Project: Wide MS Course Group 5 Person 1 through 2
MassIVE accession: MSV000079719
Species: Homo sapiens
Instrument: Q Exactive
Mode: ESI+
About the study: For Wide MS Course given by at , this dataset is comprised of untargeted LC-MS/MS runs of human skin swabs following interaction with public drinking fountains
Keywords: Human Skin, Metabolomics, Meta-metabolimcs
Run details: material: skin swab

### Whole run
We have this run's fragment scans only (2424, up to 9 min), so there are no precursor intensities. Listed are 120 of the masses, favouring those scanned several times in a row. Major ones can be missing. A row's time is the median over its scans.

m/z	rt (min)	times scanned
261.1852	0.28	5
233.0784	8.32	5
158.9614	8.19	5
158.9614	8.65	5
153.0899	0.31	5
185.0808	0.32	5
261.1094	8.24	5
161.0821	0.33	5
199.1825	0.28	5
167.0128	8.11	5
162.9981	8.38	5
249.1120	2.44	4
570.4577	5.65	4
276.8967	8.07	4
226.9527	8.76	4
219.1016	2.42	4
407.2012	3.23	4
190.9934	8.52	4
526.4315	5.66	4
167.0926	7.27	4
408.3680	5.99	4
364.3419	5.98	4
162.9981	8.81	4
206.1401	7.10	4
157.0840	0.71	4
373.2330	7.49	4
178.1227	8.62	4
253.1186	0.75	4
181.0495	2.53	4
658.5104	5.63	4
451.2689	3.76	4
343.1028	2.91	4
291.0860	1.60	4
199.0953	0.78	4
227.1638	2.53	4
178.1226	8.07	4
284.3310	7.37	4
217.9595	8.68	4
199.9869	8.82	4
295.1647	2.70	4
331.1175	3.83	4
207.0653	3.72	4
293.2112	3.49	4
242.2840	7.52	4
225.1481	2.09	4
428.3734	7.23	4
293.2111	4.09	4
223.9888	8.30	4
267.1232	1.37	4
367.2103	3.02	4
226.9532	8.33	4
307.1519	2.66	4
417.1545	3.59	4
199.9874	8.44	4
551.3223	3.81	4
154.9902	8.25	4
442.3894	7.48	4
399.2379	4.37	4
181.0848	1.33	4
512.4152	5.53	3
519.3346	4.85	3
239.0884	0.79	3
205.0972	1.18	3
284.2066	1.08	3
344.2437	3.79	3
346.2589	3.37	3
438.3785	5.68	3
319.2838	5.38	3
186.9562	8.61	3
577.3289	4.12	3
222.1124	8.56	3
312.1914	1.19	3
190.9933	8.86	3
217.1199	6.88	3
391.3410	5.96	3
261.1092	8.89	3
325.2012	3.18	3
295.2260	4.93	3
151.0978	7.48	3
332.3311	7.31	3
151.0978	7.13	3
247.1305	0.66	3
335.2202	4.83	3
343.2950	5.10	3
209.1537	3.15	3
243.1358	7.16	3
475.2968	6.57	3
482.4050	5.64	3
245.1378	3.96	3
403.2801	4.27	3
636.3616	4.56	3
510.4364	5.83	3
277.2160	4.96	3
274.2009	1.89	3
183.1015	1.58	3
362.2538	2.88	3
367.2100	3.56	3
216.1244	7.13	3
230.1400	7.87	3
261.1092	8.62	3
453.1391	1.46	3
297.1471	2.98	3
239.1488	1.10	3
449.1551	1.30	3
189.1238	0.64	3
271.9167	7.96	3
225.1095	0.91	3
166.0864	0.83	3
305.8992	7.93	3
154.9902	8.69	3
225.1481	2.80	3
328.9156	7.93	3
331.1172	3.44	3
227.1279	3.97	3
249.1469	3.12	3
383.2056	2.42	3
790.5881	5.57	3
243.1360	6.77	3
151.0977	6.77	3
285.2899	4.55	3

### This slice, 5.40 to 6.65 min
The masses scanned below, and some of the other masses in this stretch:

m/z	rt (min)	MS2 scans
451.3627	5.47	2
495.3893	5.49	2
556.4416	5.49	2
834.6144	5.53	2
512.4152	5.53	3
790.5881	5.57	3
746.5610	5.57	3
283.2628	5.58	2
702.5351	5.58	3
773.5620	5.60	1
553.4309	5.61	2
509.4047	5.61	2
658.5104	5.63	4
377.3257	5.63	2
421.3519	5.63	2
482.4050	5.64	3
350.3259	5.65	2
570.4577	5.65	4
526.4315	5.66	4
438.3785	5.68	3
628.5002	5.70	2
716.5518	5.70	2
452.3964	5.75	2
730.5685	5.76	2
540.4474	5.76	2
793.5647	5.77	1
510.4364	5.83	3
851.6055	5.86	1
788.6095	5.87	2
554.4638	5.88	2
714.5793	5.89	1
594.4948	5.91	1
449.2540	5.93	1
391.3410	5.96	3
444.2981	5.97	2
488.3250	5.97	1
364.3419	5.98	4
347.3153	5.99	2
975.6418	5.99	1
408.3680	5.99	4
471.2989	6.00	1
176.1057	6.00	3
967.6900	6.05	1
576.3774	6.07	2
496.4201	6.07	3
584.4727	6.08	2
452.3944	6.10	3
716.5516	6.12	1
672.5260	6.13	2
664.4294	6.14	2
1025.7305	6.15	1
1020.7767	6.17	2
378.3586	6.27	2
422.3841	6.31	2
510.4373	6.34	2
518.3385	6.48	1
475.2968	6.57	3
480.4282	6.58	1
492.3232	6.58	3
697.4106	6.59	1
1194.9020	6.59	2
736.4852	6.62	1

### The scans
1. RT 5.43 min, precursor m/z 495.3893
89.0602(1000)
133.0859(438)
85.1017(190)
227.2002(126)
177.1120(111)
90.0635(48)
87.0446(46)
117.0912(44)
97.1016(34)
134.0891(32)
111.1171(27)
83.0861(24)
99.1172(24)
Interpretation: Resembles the [M+H]+ spectrum of Laureth-5 (CCCCCCCCCCCCOCCOCCOCCOCCOCCO, m/z 407.3367); the precursor differs by +C4H8O2. So [M+H]+ of C26H54O8. Treat the relationship as a lead only.
Fragment ions: 83.0861 C6H11+ | 85.1017 C6H13+ | 87.0446 C4H7O2+ | 89.0602 C4H9O2+ | 97.1016 C7H13+ | 99.1172 C7H15+ | 111.1171 C8H15+ | 117.0912 C6H13O2+ | 133.0859 C6H13O3+ | 177.1120 C8H17O4+

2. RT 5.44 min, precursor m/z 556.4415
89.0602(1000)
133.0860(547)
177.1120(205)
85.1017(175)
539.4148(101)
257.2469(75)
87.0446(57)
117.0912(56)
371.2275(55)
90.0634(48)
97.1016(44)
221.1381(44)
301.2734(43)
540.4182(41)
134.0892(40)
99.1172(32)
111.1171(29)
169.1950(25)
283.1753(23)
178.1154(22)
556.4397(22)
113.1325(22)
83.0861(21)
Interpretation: The ion is C28H62NO9+. Class: Organooxygen compounds.
Fragment ions: 85.1017 C6H13+ | 87.0446 C4H7O2+ | 89.0602 C4H9O2+ | 97.1016 C7H13+ | 117.0912 C6H13O2+ | 133.0860 C6H13O3+ | 177.1120 C8H17O4+ | 221.1381 C10H21O5+ | 257.2469 C16H33O2+ | 301.2734 C18H37O3+ | 371.2275 C16H35O9+ | 539.4148 C28H59O9+ loss of NH3 | 556.4397 precursor

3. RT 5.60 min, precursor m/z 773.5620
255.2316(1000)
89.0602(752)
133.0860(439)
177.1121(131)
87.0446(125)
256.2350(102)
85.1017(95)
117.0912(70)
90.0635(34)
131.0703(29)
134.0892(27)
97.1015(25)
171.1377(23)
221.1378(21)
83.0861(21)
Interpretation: Tentative composition C39H81O14+.
Fragment ions: 85.1017 C6H13+ | 87.0446 C4H7O2+ | 89.0602 C4H9O2+ | 117.0912 C6H13O2+ | 133.0860 C6H13O3+ | 177.1121 C8H17O4+ | 255.2316 C16H31O2+

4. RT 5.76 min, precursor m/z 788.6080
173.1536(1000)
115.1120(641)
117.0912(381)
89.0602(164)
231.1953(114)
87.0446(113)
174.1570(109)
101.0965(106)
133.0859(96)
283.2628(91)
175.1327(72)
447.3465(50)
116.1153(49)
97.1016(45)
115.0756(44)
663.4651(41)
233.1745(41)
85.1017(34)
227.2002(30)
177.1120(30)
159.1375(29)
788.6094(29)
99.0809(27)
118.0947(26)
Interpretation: C40H86NO13+; most likely C40H82O13 as [M+NH4]+. No structure assigned.
Chance of each structure for C40H82O13 [M+NH4]+: CCCCOCC(C)OCC(C)OCC(C)OCC(C)OCC(C)OCC(C)OCC(C)OCC(C)OCC(C)OCC(C)OCC(C)OCC(C)O (0.49) | CCCCOC(C)COC(C)COC(C)COC(C)COC(C)COC(C)COC(C)COC(C)COC(C)COC(C)COC(C)COC(C)CO (0.15) | not listed (0.36)
Fragment ions: 87.0446 C4H7O2+ | 89.0602 C4H9O2+ | 97.1016 C7H13+ | 101.0965 C6H13O+ | 115.0756 C6H11O2+ | 115.1120 C7H15O+ | 117.0912 C6H13O2+ | 133.0859 C6H13O3+ | 173.1536 C10H21O2+ | 175.1327 C9H19O3+ | 231.1953 C13H27O3+ | 233.1745 C12H25O4+ | 283.2628 C18H35O2+ | 788.6094 precursor

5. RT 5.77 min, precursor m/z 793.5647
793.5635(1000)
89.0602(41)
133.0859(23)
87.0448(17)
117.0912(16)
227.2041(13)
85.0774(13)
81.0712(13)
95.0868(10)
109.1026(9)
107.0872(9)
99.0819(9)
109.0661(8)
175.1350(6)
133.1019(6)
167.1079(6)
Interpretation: Tentatively CCCCCCCCCCCCCCCCOCCOCCOCCOCCOCCOCCOCCOCCOCCOCCOCCOCCO or a related isomer (C40H82O13, [M+Na]+). This ion alone may not settle the call.
Fragment ions: 87.0448 C4H7O2+ | 89.0602 C4H9O2+ | 117.0912 C6H13O2+ | 133.0859 C6H13O3+ | 133.1019 C10H13+ | 793.5635 precursor

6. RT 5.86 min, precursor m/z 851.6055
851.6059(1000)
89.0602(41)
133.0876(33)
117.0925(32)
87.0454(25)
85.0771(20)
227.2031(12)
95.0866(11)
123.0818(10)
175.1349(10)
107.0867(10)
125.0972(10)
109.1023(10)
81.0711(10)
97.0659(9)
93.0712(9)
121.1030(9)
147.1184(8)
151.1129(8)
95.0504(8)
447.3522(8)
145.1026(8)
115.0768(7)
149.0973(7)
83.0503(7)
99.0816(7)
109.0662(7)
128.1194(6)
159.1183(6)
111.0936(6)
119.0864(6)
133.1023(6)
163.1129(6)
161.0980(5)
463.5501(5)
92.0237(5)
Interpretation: Tentative composition C43H88NaO14+. This ion alone may not settle the call.

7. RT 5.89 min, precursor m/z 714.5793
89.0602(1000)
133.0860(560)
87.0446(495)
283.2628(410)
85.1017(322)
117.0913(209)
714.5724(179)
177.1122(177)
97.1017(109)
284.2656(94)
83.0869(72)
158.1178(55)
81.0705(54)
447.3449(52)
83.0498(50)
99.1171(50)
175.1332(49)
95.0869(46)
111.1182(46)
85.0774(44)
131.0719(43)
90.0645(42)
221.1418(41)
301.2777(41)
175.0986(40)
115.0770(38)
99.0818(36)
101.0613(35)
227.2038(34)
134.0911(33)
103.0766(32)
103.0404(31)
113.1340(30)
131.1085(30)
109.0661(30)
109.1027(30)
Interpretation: Fragments with one fitting formula: 158.1178 C8H16NO2+, 133.0860 C6H13O3+, 117.0913 C6H13O2+, 99.1171 C7H15+, 97.1017 C7H13+, 89.0602 C4H9O2+, 87.0446 C4H7O2+, 85.1017 C6H13+, 83.0498 C5H7O+, 81.0705 C6H9+.

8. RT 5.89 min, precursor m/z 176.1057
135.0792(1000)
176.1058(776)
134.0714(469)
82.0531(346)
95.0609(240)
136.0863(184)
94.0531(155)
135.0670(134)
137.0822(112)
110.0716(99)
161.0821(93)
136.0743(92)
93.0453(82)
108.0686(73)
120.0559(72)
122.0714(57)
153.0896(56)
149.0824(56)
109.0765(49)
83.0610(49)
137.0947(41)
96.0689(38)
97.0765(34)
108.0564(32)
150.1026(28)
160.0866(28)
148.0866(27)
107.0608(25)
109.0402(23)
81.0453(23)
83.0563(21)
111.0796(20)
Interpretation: Fragments with one fitting formula: 149.0824 C7H9N4+, 137.0822 C6H9N4+, 136.0863 C7H10N3+, 134.0714 C7H8N3+, 122.0714 C6H8N3+.

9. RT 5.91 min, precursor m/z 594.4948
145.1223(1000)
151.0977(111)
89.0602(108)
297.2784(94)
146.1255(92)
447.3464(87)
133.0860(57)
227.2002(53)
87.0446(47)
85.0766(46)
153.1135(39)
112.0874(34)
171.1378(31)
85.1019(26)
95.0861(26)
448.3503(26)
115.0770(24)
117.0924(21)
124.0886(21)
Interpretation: Fragments with one fitting formula: 151.0977 C7H11N4+, 145.1223 C8H17O2+, 133.0860 C6H13O3+, 89.0602 C4H9O2+.

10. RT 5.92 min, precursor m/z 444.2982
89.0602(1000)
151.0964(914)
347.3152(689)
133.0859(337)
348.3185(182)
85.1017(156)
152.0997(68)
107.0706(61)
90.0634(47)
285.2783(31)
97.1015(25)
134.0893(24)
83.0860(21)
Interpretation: [M+NH4]+ of C20H42O7S; probably 2-[2-(2-tetradecoxyethoxy)ethoxy]ethyl hydrogen sulfate, CCCCCCCCCCCCCCOCCOCCOCCOS(=O)(=O)O or a near isomer.
Fragment ions: 85.1017 C6H13+ | 89.0602 C4H9O2+ | 107.0706 C4H11O3+ | 133.0859 C6H13O3+ | 151.0964 C6H15O4+ | 347.3152 C20H43O4+ loss of H3NO3S

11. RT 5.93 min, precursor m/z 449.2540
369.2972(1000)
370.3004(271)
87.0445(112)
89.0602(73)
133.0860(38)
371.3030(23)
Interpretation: Appears at about the same time as scan 10, and the two masses fit one molecule, C20H42O7S, as [M+NH4]+ there and [M+Na]+ here. [M+Na]+ of C20H42O7S; probably 2-[2-(2-tetradecoxyethoxy)ethoxy]ethyl hydrogen sulfate, CCCCCCCCCCCCCCOCCOCCOCCOS(=O)(=O)O or a near isomer.
Fragment ions: 87.0445 C4H7O2+ | 89.0602 C4H9O2+ | 369.2972 C20H42NaO4+ loss of SO3

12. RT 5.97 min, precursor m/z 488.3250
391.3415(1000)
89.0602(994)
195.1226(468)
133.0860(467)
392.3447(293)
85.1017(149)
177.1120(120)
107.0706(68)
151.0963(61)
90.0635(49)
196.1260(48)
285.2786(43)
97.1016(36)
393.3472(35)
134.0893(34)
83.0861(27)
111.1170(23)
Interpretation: [M+NH4]+ of C22H46O8S; probably CCCCCCCCCCCCCCOCCOCCOCCOCCOS(=O)(=O)O or a near isomer.
Fragment ions: 85.1017 C6H13+ | 89.0602 C4H9O2+ | 107.0706 C4H11O3+ | 133.0860 C6H13O3+ | 151.0963 C6H15O4+ | 177.1120 C8H17O4+ | 195.1226 C8H19O5+ | 285.2786 C18H37O2+ | 391.3415 C22H47O5+ loss of H3NO3S

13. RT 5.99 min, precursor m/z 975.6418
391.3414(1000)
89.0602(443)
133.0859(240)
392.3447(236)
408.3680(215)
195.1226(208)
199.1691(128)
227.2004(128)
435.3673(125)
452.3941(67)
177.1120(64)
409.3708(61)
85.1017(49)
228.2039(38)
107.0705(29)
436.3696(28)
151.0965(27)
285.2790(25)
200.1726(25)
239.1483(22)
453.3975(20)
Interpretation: Fragments with one fitting formula: 133.0859 C6H13O3+, 89.0602 C4H9O2+.

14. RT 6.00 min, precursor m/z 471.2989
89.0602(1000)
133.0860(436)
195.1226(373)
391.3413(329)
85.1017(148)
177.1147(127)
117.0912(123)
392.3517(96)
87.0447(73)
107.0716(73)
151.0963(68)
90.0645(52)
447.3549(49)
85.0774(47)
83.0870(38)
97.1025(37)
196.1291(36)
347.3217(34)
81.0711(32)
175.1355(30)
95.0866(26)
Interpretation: Elutes with scan 12, and the two masses fit one molecule, C22H46O8S, as [M+NH4]+ there and [M+H]+ here. Tentatively CCCCCCCCCCCCCCOCCOCCOCCOCCOS(=O)(=O)O or a related isomer (C22H46O8S, [M+H]+). Class: Organic sulfuric acids and derivatives.
Fragment ions: 85.1017 C6H13+ | 87.0447 C4H7O2+ | 89.0602 C4H9O2+ | 117.0912 C6H13O2+ | 133.0860 C6H13O3+ | 151.0963 C6H15O4+ | 195.1226 C8H19O5+ | 391.3413 C22H47O5+ loss of SO3

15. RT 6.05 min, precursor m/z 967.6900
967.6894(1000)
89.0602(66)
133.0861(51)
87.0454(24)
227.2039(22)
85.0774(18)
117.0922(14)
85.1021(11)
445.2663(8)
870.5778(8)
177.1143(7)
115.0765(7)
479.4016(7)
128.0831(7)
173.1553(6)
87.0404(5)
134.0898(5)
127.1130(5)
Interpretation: Fragments with one fitting formula: 133.0861 C6H13O3+, 89.0602 C4H9O2+.

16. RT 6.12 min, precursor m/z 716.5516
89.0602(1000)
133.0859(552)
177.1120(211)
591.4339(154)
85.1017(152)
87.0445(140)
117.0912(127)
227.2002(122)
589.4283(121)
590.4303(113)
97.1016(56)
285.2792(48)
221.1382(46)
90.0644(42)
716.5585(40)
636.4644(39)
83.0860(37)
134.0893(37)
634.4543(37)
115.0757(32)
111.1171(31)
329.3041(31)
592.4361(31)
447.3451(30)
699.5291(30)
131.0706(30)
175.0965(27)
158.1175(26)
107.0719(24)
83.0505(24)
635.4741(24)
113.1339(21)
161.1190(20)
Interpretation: C36H78NO12+; most likely C36H74O12 as [M+NH4]+. No structure assigned.
Chance of each structure for C36H74O12 [M+NH4]+: CCCCCCCCCCCCCCOCCOCCOCCOCCOCCOCCOCCOCCOCCOCCOCCO (0.14) | not listed (0.86)
Fragment ions: 85.1017 C6H13+ | 87.0445 C4H7O2+ | 89.0602 C4H9O2+ | 97.1016 C7H13+ | 117.0912 C6H13O2+ | 133.0859 C6H13O3+ | 177.1120 C8H17O4+ | 221.1382 C10H21O5+ | 227.2002 C14H27O2+ | 285.2792 C18H37O2+ | 716.5585 precursor

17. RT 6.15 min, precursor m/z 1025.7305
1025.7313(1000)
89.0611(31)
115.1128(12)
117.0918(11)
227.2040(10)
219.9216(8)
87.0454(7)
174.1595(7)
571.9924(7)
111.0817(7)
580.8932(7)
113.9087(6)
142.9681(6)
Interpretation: Fragments with one fitting formula: 174.1595 C8H20N3O+, 117.0918 C6H13O2+.

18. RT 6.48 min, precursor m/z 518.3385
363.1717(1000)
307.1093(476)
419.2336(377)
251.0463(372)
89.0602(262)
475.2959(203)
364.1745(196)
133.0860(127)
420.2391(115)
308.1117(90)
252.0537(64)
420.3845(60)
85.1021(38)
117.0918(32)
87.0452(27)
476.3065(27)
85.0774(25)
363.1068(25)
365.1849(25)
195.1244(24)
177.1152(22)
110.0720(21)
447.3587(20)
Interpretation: Tentative composition C30H49NO4P+.
Fragment ions: 251.0463 C12H12O4P+ | 307.1093 C16H20O4P+ | 363.1717 C20H28O4P+ | 419.2336 C24H36O4P+ loss of C6H13N | 475.2959 C28H44O4P+ loss of C2H5N

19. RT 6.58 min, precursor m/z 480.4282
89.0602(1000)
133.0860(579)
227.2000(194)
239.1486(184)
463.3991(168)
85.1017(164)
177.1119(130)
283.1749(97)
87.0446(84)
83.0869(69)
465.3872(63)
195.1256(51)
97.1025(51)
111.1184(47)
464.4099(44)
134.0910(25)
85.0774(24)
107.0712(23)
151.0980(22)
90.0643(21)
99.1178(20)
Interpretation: Tentatively 2-[2-[2-[2-(2-hexadecoxyethoxy)ethoxy]ethoxy]ethoxy]ethanol, CCCCCCCCCCCCCCCCOCCOCCOCCOCCOCCO or a related isomer (C26H54O6, [M+NH4]+).
Chance of each structure for C26H54O6 [M+NH4]+: 2-[2-[2-[2-(2-hexadecoxyethoxy)ethoxy]ethoxy]ethoxy]ethanol, CCCCCCCCCCCCCCCCOCCOCCOCCOCCOCCO (0.34) | not listed (0.66)
Fragment ions: 85.1017 C6H13+ | 87.0446 C4H7O2+ | 227.2000 C14H27O2+ | 239.1486 C10H23O6+ | 463.3991 C26H55O6+ loss of NH3

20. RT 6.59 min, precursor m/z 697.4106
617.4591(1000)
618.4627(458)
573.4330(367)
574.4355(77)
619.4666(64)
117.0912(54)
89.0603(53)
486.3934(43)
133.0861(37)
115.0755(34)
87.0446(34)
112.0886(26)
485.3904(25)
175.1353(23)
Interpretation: Fragments with one fitting formula: 117.0912 C6H13O2+, 89.0603 C4H9O2+.

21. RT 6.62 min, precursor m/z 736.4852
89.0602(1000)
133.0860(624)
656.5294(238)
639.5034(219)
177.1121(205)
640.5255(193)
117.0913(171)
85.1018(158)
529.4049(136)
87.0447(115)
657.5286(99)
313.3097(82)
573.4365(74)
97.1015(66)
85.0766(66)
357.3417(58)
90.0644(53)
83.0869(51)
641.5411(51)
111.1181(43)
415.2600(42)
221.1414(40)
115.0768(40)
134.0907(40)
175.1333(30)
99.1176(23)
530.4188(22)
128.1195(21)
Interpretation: Tentatively CCCCCCCCCCCCCCCCOCCOCCOCCOCCOCCOCCOCCOCCOCCOS(=O)(=O)O or a related isomer (C34H70O13S, [M+NH4]+).
Fragment ions: 85.1018 C6H13+ | 87.0447 C4H7O2+ | 89.0602 C4H9O2+ | 97.1015 C7H13+ | 117.0913 C6H13O2+ | 133.0860 C6H13O3+ | 177.1121 C8H17O4+ | 313.3097 C20H41O2+ | 573.4365 C32H61O8+ | 639.5034 C34H71O10+ loss of H3NO3S

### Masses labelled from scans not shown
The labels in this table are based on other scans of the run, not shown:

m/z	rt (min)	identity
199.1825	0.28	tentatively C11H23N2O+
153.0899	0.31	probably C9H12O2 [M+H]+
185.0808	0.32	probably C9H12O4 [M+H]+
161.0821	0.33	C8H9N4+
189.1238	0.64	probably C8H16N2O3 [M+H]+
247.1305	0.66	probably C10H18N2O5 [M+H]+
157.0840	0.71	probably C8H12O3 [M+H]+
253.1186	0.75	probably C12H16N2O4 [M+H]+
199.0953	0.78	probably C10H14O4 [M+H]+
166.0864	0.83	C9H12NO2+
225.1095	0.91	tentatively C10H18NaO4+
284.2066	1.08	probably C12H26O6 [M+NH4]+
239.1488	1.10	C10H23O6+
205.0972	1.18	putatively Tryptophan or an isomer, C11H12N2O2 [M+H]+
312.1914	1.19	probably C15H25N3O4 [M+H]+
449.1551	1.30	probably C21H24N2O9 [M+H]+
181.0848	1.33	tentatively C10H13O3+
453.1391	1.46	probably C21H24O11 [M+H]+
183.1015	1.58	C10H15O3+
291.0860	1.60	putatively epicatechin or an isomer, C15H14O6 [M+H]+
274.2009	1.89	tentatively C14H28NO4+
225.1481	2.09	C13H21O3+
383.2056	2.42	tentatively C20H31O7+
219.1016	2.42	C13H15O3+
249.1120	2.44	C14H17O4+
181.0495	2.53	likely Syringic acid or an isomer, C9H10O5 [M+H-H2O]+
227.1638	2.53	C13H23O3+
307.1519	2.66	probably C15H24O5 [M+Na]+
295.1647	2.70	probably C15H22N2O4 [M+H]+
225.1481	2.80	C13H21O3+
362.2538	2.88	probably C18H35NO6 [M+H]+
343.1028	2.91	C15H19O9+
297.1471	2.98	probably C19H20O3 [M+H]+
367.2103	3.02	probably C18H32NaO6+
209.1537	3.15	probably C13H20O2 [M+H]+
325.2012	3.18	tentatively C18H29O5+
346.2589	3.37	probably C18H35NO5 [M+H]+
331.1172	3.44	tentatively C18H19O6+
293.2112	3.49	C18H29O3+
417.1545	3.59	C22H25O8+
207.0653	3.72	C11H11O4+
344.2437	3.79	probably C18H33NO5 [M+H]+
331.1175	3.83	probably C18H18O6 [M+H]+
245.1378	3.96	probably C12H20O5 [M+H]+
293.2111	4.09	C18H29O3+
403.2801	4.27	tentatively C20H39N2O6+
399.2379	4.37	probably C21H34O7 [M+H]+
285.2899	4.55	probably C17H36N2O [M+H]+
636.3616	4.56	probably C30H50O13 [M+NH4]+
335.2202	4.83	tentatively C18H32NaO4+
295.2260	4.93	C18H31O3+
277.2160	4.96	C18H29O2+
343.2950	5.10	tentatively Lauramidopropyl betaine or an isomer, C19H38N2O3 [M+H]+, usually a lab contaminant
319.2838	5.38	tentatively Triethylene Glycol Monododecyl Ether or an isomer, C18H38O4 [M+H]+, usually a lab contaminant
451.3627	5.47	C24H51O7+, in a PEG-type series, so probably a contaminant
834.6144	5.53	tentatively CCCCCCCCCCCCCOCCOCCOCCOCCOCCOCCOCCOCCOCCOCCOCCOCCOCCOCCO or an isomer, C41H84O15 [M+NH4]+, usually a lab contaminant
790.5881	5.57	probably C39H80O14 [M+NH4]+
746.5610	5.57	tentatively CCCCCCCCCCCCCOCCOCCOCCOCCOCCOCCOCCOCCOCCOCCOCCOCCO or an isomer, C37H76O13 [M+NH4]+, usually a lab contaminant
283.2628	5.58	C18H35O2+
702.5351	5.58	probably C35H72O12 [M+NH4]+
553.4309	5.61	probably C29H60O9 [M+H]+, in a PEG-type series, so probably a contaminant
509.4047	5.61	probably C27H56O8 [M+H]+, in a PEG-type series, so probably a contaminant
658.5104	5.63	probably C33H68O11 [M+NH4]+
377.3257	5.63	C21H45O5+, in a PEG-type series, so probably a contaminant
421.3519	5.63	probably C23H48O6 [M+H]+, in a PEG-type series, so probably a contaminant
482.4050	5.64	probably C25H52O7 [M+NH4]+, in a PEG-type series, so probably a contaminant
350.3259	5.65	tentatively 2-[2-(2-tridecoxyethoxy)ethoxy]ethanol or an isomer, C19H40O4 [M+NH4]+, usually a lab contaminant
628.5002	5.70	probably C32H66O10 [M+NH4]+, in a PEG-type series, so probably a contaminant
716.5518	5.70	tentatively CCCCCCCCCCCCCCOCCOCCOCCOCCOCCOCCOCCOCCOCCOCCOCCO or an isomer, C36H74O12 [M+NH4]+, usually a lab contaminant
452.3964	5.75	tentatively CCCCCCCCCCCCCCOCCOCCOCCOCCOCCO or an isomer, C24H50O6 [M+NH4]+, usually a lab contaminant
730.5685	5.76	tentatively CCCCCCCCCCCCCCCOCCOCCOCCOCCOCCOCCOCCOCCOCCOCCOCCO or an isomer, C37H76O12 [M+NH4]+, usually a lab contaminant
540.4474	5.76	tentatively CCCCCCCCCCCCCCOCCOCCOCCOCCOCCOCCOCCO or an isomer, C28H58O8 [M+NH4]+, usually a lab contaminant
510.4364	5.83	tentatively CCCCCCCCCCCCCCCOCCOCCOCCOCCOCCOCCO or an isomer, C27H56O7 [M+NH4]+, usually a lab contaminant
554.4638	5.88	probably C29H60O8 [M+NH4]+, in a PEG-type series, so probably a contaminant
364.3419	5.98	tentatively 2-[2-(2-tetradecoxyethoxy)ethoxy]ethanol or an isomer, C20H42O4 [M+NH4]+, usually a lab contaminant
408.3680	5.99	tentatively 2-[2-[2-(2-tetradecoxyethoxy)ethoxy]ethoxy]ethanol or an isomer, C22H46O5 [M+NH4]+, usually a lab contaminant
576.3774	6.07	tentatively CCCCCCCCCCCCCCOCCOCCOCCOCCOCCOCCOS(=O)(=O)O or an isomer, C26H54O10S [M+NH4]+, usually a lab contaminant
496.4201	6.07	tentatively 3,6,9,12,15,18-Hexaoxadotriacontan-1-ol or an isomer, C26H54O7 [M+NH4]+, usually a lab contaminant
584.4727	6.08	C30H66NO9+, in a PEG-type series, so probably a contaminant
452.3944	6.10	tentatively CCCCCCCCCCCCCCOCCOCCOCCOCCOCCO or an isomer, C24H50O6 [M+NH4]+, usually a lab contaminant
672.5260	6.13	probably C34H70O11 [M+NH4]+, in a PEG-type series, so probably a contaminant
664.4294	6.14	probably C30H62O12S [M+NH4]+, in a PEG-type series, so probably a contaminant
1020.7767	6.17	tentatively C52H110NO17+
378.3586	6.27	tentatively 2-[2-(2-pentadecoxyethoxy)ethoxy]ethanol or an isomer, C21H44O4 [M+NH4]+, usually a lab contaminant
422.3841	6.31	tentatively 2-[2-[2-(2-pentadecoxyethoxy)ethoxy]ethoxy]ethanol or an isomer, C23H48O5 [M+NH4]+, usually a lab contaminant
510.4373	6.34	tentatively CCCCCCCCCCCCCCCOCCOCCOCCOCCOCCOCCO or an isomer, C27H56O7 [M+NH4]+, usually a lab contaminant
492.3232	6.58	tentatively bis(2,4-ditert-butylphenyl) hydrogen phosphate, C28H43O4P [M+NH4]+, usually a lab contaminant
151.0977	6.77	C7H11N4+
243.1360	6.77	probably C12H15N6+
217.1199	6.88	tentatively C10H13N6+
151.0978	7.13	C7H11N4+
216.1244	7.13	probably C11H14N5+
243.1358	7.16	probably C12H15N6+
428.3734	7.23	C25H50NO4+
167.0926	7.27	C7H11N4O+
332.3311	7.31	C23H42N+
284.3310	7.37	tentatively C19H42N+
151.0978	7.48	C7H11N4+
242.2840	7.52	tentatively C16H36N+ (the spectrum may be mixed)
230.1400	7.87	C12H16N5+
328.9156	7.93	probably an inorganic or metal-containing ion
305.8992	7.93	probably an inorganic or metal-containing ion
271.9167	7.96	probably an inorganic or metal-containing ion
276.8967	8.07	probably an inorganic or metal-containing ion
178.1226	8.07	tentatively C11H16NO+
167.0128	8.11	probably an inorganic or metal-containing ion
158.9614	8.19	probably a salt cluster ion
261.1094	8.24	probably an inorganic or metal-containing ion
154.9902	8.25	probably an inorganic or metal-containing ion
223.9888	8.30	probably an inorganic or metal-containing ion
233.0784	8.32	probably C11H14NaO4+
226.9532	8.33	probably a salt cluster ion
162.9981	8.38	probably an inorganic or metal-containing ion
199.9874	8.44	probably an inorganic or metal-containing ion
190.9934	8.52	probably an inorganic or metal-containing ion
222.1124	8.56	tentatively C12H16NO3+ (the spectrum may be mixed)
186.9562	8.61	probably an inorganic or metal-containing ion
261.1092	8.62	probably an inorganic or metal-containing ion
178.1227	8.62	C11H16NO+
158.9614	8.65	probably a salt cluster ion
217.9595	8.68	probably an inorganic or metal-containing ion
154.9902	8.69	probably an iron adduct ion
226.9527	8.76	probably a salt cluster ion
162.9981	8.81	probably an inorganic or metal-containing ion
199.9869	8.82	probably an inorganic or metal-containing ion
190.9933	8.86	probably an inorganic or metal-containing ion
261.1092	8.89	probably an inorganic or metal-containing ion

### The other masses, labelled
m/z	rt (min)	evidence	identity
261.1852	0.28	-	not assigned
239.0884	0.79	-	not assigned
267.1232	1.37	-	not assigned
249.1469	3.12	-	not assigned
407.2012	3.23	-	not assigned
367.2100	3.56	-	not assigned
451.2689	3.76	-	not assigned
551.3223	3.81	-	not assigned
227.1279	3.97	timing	probably [M+H-H2O]+ of the molecule that gives 245.1378 (C12H20O5)
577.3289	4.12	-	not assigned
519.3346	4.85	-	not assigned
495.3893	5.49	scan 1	probably C26H54O8 [M+H]+, in a PEG-type series, so probably a contaminant
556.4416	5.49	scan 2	C28H62NO9+, in a PEG-type series, so probably a contaminant
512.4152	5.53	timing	probably [M+NH4]+ of the molecule that gives 495.3893 (C26H54O8), in a PEG-type series, so probably a contaminant
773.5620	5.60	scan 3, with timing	probably [M+H]+ of the molecule that gives 790.5881 (C39H80O14)
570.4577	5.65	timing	probably [M+NH4]+ of the molecule that gives 553.4309 (C29H60O9), in a PEG-type series, so probably a contaminant
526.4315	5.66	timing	probably [M+NH4]+ of the molecule that gives 509.4047 (C27H56O8), in a PEG-type series, so probably a contaminant
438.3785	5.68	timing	probably [M+NH4]+ of the molecule that gives 421.3519 (C23H48O6), in a PEG-type series, so probably a contaminant
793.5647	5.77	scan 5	tentatively CCCCCCCCCCCCCCCCOCCOCCOCCOCCOCCOCCOCCOCCOCCOCCOCCOCCO or an isomer, C40H82O13 [M+Na]+, usually a lab contaminant
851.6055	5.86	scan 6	tentatively C43H88NaO14+
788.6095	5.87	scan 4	probably C40H82O13 [M+NH4]+, in a PEG-type series, so probably a contaminant
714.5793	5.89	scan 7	not assigned
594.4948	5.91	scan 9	not assigned
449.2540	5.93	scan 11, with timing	probably [M+Na]+ of the molecule that gives 444.2981 (C20H42O7S), usually a lab contaminant
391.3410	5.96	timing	probably [M+H]+ of the molecule that gives 408.3680 (C22H46O5), usually a lab contaminant
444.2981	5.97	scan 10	likely 2-[2-(2-tetradecoxyethoxy)ethoxy]ethyl hydrogen sulfate or an isomer, C20H42O7S [M+NH4]+, usually a lab contaminant
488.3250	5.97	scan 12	likely CCCCCCCCCCCCCCOCCOCCOCCOCCOS(=O)(=O)O or an isomer, C22H46O8S [M+NH4]+, usually a lab contaminant
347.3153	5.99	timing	probably [M+H]+ of the molecule that gives 364.3419 (tentatively 2-[2-(2-tetradecoxyethoxy)ethoxy]ethanol or an isomer), usually a lab contaminant
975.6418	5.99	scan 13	not assigned
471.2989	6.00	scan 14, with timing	probably [M+H]+ of the molecule that gives 488.3250 (likely CCCCCCCCCCCCCCOCCOCCOCCOCCOS(=O)(=O)O or an isomer), usually a lab contaminant
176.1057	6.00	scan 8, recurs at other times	not assigned (perhaps background, or a peak's tail)
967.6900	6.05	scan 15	not assigned
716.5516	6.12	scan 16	probably C36H74O12 [M+NH4]+, in a PEG-type series, so probably a contaminant
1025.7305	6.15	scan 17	not assigned
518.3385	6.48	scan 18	tentatively C30H49NO4P+
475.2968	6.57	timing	probably [M+H]+ of the molecule that gives 492.3232 (C28H43O4P), usually a lab contaminant
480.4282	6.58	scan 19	tentatively 2-[2-[2-[2-(2-hexadecoxyethoxy)ethoxy]ethoxy]ethoxy]ethanol or an isomer, C26H54O6 [M+NH4]+, usually a lab contaminant
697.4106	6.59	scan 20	not assigned
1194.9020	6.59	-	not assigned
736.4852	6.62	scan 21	tentatively CCCCCCCCCCCCCCCCOCCOCCOCCOCCOCCOCCOCCOCCOCCOS(=O)(=O)O or an isomer, C34H70O13S [M+NH4]+, usually a lab contaminant
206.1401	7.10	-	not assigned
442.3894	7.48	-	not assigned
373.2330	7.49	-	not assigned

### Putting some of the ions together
- At 3.96 min, 2 masses probably come from one molecule, C12H20O5: 245.1378 [M+H]+ and 227.1279 [M+H-H2O]+.
- At 5.49 min, 2 masses probably come from one molecule, C26H54O8, in a PEG-type series, so probably a contaminant: 495.3893 [M+H]+ and 512.4152 [M+NH4]+.
- At 5.57 min, 2 masses probably come from one molecule, C39H80O14: 790.5881 [M+NH4]+ and 773.5620 [M+H]+.
- At 5.61 min, 2 masses probably come from one molecule, C29H60O9, in a PEG-type series, so probably a contaminant: 553.4309 [M+H]+ and 570.4577 [M+NH4]+.
- At 5.61 min, 2 masses probably come from one molecule, C27H56O8, in a PEG-type series, so probably a contaminant: 509.4047 [M+H]+ and 526.4315 [M+NH4]+.
- At 5.63 min, 2 masses probably come from one molecule, C23H48O6, in a PEG-type series, so probably a contaminant: 421.3519 [M+H]+ and 438.3785 [M+NH4]+.
- At 5.97 min, 2 masses probably come from one molecule, likely 2-[2-(2-tetradecoxyethoxy)ethoxy]ethyl hydrogen sulfate or an isomer (C20H42O7S), usually a lab contaminant: 444.2981 [M+NH4]+ and 449.2540 [M+Na]+.
- At 5.97 min, 2 masses probably come from one molecule, likely CCCCCCCCCCCCCCOCCOCCOCCOCCOS(=O)(=O)O or an isomer (C22H46O8S), usually a lab contaminant: 488.3250 [M+NH4]+ and 471.2989 [M+H]+.
- At 5.98 min, 2 masses probably come from one molecule, tentatively 2-[2-(2-tetradecoxyethoxy)ethoxy]ethanol or an isomer (C20H42O4), usually a lab contaminant: 364.3419 [M+NH4]+ and 347.3153 [M+H]+.
- At 5.99 min, 2 masses probably come from one molecule, tentatively 2-[2-[2-(2-tetradecoxyethoxy)ethoxy]ethoxy]ethanol or an isomer (C22H46O5), usually a lab contaminant: 408.3680 [M+NH4]+ and 391.3410 [M+H]+.
- At 6.58 min, 2 masses probably come from one molecule, tentatively bis(2,4-ditert-butylphenyl) hydrogen phosphate (C28H43O4P), usually a lab contaminant: 492.3232 [M+NH4]+ and 475.2968 [M+H]+.